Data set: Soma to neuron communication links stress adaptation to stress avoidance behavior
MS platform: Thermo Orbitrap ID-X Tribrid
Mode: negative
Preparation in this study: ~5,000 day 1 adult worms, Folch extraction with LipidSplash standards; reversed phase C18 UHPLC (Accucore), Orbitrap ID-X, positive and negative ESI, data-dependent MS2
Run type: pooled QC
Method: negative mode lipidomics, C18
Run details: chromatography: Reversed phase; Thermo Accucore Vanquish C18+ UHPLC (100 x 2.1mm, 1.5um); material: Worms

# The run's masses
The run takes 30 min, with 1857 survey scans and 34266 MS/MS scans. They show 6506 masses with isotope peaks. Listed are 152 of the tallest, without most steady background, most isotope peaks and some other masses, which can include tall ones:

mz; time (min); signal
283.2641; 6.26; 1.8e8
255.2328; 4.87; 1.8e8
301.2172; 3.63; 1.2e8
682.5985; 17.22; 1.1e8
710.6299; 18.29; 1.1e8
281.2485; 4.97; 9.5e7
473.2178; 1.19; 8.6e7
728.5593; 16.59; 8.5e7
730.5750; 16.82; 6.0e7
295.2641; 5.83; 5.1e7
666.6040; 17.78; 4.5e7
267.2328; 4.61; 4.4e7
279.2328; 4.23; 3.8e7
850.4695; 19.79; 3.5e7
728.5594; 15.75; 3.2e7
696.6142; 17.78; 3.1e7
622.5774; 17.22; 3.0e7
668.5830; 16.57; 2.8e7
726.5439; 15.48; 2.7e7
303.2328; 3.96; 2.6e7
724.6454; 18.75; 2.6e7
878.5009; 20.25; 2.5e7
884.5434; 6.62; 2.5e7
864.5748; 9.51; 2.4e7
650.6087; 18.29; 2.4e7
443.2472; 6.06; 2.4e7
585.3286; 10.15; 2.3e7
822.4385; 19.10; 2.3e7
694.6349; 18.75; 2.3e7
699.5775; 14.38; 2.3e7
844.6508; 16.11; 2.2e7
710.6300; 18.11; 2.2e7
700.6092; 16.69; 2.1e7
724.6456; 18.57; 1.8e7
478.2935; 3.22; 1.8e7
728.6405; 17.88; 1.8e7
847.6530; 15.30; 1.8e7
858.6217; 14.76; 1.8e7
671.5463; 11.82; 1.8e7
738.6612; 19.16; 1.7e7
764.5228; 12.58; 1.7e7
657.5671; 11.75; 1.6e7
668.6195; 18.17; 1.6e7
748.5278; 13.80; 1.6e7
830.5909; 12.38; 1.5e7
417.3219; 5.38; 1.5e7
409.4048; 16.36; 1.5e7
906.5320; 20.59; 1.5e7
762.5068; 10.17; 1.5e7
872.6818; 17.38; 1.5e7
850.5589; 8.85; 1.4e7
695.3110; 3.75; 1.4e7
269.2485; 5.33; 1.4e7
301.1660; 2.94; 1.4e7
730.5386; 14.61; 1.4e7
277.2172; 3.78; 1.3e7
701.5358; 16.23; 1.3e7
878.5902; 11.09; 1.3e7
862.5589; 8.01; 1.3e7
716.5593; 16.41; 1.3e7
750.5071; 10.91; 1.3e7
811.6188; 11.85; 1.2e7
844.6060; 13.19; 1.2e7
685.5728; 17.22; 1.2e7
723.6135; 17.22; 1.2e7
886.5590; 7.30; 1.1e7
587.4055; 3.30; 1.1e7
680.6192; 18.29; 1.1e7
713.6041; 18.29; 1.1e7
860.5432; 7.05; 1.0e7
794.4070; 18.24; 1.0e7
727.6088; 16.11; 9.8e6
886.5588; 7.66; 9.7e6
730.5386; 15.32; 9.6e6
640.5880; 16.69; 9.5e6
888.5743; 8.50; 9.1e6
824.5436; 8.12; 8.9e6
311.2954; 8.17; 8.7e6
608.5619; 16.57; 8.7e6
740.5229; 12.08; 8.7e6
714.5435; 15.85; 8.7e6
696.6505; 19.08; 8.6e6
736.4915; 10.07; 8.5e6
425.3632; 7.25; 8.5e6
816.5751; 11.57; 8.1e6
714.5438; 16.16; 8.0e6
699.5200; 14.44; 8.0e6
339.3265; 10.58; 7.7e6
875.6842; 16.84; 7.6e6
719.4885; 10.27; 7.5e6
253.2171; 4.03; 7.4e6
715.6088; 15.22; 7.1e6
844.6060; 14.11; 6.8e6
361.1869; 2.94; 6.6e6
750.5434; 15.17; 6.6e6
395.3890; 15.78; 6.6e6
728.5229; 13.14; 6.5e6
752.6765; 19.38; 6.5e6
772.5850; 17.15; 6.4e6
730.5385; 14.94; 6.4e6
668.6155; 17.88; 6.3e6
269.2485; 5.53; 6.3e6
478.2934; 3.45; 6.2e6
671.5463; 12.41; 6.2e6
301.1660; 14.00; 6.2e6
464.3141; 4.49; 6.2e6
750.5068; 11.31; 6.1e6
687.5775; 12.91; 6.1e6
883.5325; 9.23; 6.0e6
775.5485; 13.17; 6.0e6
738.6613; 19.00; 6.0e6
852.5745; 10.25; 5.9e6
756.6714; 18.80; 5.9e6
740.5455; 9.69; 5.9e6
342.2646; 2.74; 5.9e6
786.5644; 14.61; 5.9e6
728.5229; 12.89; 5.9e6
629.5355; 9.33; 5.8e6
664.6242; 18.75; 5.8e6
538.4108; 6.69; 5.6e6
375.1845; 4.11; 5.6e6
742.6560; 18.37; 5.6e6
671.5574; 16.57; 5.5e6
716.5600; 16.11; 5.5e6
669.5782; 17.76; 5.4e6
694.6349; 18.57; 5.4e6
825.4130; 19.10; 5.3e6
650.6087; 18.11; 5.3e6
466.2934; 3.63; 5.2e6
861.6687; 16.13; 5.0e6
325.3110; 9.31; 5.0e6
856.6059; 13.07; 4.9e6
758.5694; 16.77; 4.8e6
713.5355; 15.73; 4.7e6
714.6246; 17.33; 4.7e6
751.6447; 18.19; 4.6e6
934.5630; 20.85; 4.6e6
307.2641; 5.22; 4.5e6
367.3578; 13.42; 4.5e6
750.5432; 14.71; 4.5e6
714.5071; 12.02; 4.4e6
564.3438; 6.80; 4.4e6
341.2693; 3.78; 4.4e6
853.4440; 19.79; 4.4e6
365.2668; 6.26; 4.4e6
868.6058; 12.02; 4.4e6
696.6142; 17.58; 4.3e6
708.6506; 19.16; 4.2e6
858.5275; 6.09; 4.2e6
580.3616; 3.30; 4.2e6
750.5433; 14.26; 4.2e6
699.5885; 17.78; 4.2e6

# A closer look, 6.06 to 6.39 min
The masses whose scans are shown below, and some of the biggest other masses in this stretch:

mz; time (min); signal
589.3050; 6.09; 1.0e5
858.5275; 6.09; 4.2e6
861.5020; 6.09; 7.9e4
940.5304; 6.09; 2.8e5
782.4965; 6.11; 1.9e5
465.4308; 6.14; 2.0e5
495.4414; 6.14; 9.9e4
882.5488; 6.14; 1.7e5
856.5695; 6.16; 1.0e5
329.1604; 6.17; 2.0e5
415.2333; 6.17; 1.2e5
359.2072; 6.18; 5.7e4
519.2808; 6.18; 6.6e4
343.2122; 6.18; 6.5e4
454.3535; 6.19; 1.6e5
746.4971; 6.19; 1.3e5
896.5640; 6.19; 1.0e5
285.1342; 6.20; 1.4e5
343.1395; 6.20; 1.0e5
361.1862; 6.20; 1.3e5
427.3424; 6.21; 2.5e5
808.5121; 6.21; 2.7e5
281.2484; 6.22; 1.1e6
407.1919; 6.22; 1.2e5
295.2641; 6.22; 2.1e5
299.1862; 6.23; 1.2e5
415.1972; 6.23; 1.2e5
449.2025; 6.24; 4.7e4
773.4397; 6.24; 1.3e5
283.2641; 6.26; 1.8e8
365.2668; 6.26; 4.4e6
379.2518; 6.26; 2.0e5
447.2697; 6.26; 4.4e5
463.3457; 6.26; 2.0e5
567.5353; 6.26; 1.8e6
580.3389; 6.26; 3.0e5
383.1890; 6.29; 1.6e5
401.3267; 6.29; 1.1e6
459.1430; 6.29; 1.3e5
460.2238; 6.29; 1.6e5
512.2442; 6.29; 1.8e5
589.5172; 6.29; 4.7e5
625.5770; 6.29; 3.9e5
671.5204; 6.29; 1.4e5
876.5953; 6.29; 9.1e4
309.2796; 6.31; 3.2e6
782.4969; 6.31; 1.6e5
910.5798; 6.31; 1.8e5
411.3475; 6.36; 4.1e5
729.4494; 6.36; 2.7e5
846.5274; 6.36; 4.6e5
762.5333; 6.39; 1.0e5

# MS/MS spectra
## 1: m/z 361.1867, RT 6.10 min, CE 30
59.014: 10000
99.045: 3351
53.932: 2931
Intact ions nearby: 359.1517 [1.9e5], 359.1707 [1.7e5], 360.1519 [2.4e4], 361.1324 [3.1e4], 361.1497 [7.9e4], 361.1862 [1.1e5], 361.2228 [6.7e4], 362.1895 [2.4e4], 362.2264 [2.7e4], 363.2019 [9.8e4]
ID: Ion formula probably C17H29O8-. The spectrum may be mixed.
Fragment ions: 99.045 C5H7O2-; 59.014 C2H3O2-

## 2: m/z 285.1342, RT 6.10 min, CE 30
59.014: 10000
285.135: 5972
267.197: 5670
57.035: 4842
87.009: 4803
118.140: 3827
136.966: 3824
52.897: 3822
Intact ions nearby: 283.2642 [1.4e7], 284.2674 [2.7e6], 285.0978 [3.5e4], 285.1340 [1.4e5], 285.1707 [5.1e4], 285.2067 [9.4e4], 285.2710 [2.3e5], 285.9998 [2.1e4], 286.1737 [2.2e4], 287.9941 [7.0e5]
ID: Composition C14H21O6-; not identified further. This scan alone may not settle the call. The spectrum may be mixed.
Fragment ions: 285.135 C14H21O6- (precursor); 87.009 C3H3O3-; 59.014 C2H3O2-; 57.035 C3H5O-

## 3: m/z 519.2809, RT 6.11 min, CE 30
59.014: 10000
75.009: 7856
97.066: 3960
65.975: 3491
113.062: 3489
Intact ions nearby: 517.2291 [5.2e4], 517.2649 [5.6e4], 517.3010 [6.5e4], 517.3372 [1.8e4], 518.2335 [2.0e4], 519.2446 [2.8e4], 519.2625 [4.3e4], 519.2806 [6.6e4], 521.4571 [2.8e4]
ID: Ion formula probably C25H43O11-. This scan alone may not settle the call. The spectrum may be mixed.
Fragment ions: 97.066 C6H9O-; 75.009 C2H3O3-; 59.014 C2H3O2-

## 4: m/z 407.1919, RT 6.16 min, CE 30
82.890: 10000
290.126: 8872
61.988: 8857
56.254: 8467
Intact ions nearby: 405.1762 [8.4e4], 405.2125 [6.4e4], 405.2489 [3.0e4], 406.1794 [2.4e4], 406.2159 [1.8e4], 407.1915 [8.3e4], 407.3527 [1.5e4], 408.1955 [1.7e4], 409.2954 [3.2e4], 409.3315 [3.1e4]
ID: Ion formula probably C18H31O10-. This scan alone may not settle the call. Some main peaks are unassigned, so the spectrum may be mixed.

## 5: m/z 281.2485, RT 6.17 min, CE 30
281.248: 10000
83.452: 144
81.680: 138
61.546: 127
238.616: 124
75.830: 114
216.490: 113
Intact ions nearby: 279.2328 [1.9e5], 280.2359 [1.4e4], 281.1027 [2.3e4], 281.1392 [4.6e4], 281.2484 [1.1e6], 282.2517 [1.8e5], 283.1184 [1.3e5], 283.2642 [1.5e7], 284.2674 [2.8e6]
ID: Composition C18H33O2-; not identified further. Possibly formed in the source.

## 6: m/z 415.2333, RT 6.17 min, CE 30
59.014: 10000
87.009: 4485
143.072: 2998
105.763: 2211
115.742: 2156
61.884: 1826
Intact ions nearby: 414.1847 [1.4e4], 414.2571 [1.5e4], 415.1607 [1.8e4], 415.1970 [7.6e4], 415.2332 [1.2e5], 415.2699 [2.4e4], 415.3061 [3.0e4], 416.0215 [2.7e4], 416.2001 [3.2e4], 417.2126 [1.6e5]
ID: Composition C21H35O8-; not identified further. The spectrum may be mixed.
Fragment ions: 143.072 C7H11O3-; 87.009 C3H3O3-; 59.014 C2H3O2-

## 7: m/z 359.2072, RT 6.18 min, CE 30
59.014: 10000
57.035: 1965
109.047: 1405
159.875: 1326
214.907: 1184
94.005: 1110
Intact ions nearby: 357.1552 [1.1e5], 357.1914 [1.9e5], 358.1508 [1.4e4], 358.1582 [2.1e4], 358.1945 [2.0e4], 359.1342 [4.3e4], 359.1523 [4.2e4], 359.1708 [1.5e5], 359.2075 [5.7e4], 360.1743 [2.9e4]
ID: Ion formula probably C18H31O7-. This scan alone may not settle the call. The spectrum may be mixed.
Fragment ions: 59.014 C2H3O2-; 57.035 C3H5O-

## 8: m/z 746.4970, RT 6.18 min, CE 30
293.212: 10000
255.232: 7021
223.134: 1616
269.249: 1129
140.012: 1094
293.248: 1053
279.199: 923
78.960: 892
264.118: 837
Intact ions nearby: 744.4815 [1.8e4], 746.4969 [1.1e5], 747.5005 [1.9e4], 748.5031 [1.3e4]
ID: [M-H]- of PE 34:2;O2, C39H74NO10P.
Fragment ions: 293.248 C19H33O2-; 293.212 C18H29O3-; 269.249 C17H33O2-; 255.232 C16H31O2-; 223.134 C13H19O3-; 140.012 C2H7NO4P-; 78.960 O3P-

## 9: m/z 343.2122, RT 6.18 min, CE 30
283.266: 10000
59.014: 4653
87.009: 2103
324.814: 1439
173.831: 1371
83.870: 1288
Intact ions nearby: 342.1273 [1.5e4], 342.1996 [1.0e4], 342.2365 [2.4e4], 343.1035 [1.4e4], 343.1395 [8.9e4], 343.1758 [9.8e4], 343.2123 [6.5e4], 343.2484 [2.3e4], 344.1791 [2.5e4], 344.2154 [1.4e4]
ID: Ion formula probably C18H31O6-. This scan alone may not settle the call. Some main peaks are unassigned, so the spectrum may be mixed. The spectrum may be mixed.

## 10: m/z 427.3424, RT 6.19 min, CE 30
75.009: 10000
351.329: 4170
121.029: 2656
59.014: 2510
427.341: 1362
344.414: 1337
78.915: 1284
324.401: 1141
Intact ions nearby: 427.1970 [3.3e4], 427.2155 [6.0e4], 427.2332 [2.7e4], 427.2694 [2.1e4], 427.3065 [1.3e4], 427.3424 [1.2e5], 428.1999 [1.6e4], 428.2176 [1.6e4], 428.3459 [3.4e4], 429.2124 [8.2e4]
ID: Ion formula probably C25H47O5-. This ion alone may not settle the call. The spectrum may be mixed.
Fragment ions: 427.341 C25H47O5- (precursor); 121.029 C7H5O2-; 75.009 C2H3O3-; 59.014 C2H3O2-

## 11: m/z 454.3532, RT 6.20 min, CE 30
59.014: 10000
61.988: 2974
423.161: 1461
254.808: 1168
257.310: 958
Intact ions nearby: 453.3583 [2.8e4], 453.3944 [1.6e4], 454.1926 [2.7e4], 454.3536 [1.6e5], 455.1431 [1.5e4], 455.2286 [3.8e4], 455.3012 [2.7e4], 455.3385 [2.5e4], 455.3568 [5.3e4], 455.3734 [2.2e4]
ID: Ion formula probably C26H48NO5-. This scan alone may not settle the call.
Fragment ions: 59.014 C2H3O2-

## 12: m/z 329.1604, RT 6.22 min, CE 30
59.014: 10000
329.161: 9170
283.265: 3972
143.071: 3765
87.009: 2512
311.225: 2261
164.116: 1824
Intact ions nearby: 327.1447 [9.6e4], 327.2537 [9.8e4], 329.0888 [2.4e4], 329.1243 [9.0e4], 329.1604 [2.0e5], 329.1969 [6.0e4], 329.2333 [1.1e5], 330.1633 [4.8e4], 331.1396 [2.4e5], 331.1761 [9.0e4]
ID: Ion formula probably C16H25O7-. This scan alone may not settle the call. The spectrum may be mixed.
Fragment ions: 329.161 C16H25O7- (precursor); 143.071 C7H11O3-; 87.009 C3H3O3-; 59.014 C2H3O2-

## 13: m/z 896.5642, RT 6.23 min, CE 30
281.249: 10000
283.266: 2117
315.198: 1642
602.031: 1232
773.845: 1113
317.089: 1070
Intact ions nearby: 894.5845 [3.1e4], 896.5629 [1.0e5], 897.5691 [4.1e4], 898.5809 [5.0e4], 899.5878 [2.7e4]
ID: Ion formula probably C46H84NNaO12P-. This ion alone may not settle the call.
Fragment ions: 281.249 C18H33O2-

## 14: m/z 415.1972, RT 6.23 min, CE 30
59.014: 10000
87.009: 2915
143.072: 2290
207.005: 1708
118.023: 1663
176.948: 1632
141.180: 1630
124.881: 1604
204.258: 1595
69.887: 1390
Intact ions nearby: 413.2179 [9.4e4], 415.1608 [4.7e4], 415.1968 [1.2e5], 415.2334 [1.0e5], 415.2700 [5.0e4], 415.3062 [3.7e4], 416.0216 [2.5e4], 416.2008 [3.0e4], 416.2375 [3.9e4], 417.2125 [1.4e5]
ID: Ion formula probably C20H31O9-. This scan alone may not settle the call. The spectrum may be mixed.
Fragment ions: 143.072 C7H11O3-; 87.009 C3H3O3-; 59.014 C2H3O2-

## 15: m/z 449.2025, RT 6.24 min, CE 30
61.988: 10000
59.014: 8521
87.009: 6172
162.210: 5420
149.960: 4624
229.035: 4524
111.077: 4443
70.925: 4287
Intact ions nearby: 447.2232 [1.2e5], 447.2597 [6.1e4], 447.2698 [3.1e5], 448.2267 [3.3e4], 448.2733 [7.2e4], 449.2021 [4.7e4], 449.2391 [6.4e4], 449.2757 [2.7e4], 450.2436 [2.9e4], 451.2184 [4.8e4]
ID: Composition C20H33O11-; not identified further. This ion alone may not settle the call. Some main peaks are unassigned, so the spectrum may be mixed. The spectrum may be mixed.

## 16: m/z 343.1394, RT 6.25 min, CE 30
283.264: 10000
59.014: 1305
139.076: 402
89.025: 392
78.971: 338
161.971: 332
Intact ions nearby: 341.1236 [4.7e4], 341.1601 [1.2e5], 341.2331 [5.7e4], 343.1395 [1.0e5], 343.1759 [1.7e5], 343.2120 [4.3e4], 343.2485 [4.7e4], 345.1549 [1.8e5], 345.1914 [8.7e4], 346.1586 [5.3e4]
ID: Ion formula probably C16H23O8-. This scan alone may not settle the call. Some main peaks are unassigned, so the spectrum may be mixed. The spectrum may be mixed.

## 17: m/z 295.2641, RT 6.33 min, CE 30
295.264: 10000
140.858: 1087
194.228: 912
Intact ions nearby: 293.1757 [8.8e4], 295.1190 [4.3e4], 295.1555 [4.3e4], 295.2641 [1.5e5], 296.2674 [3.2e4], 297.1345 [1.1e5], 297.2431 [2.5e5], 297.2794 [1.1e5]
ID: Ion formula probably C19H35O2-. Possibly formed in the source.

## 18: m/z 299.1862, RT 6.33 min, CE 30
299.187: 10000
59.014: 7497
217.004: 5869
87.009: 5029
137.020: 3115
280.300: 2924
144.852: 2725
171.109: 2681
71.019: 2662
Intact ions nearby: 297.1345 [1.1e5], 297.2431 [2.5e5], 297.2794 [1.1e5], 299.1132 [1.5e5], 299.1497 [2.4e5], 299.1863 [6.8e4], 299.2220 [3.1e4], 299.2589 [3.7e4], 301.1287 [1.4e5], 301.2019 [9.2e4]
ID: Ion formula probably C16H27O5-. The spectrum may be mixed.

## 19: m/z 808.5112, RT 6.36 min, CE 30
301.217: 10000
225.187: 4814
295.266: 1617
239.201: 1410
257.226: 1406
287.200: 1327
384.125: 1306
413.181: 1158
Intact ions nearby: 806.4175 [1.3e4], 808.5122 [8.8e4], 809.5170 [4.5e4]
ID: Likely formula C42H72NO8P ([M+CH3COO]-, ion C44H75NO10P-). This scan alone may not settle the call.
Fragment ions: 301.217 C20H29O2-; 257.226 C19H29-; 239.201 C15H27O2-; 225.187 C14H25O2-

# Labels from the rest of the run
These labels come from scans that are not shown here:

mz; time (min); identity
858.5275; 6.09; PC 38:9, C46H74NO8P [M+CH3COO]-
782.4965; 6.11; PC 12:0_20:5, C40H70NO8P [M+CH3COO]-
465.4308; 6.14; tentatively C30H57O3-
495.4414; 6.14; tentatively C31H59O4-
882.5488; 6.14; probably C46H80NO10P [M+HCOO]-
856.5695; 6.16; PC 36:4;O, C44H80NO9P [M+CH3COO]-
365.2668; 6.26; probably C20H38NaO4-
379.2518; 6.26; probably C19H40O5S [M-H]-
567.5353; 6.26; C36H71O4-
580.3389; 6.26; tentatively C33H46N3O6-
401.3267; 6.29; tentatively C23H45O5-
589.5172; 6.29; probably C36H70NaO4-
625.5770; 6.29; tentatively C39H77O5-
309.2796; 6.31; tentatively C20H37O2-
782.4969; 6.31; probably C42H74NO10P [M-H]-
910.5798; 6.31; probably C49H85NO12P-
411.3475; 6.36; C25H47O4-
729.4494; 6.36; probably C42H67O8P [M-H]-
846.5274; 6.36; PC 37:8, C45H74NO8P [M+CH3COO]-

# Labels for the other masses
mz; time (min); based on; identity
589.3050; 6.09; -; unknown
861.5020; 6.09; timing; probably [M+NO3]- of the molecule that gives 858.5275 (PC 38:9)
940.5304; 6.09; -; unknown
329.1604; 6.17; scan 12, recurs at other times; tentatively C16H25O7- (the spectrum may be mixed) (perhaps background, or a peak's tail)
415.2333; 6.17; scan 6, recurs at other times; C21H35O8- (the spectrum may be mixed) (perhaps background, or a peak's tail)
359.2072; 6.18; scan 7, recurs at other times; tentatively C18H31O7- (the spectrum may be mixed) (perhaps background, or a peak's tail)
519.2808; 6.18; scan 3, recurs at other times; tentatively C25H43O11- (the spectrum may be mixed) (perhaps background, or a peak's tail)
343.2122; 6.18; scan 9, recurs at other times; tentatively C18H31O6- (the spectrum may be mixed) (perhaps background, or a peak's tail)
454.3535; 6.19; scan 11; tentatively C26H48NO5-
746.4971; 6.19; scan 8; PE 34:2;O2, C39H74NO10P [M-H]-
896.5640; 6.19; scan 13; tentatively C46H84NNaO12P-
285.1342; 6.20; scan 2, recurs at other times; probably C14H21O6- (the spectrum may be mixed) (perhaps background, or a peak's tail)
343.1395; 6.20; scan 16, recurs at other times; tentatively C16H23O8- (the spectrum may be mixed) (perhaps background, or a peak's tail)
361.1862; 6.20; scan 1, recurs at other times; tentatively C17H29O8- (the spectrum may be mixed) (perhaps background, or a peak's tail)
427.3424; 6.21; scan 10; tentatively C25H47O5- (the spectrum may be mixed)
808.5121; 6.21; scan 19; probably C42H72NO8P [M+CH3COO]-
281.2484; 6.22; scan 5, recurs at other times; probably C18H33O2- (perhaps background, or a peak's tail)
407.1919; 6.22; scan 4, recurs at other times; tentatively C18H31O10- (the spectrum may be mixed) (perhaps background, or a peak's tail)
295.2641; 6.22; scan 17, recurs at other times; tentatively C19H35O2- (perhaps background, or a peak's tail)
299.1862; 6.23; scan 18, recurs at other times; tentatively C16H27O5- (the spectrum may be mixed) (perhaps background, or a peak's tail)
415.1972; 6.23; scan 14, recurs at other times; tentatively C20H31O9- (the spectrum may be mixed) (perhaps background, or a peak's tail)
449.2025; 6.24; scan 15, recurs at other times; probably C20H33O11- (the spectrum may be mixed) (perhaps background, or a peak's tail)
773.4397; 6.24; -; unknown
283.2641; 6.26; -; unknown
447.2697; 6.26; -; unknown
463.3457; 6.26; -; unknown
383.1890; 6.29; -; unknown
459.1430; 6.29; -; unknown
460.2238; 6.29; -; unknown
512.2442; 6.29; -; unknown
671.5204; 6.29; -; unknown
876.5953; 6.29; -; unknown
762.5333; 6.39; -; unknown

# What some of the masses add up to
- At 6.09 min, 2 masses probably come from one molecule, PC 38:9 (C46H74NO8P): 858.5275 [M+CH3COO]- and 861.5020 [M+NO3]-.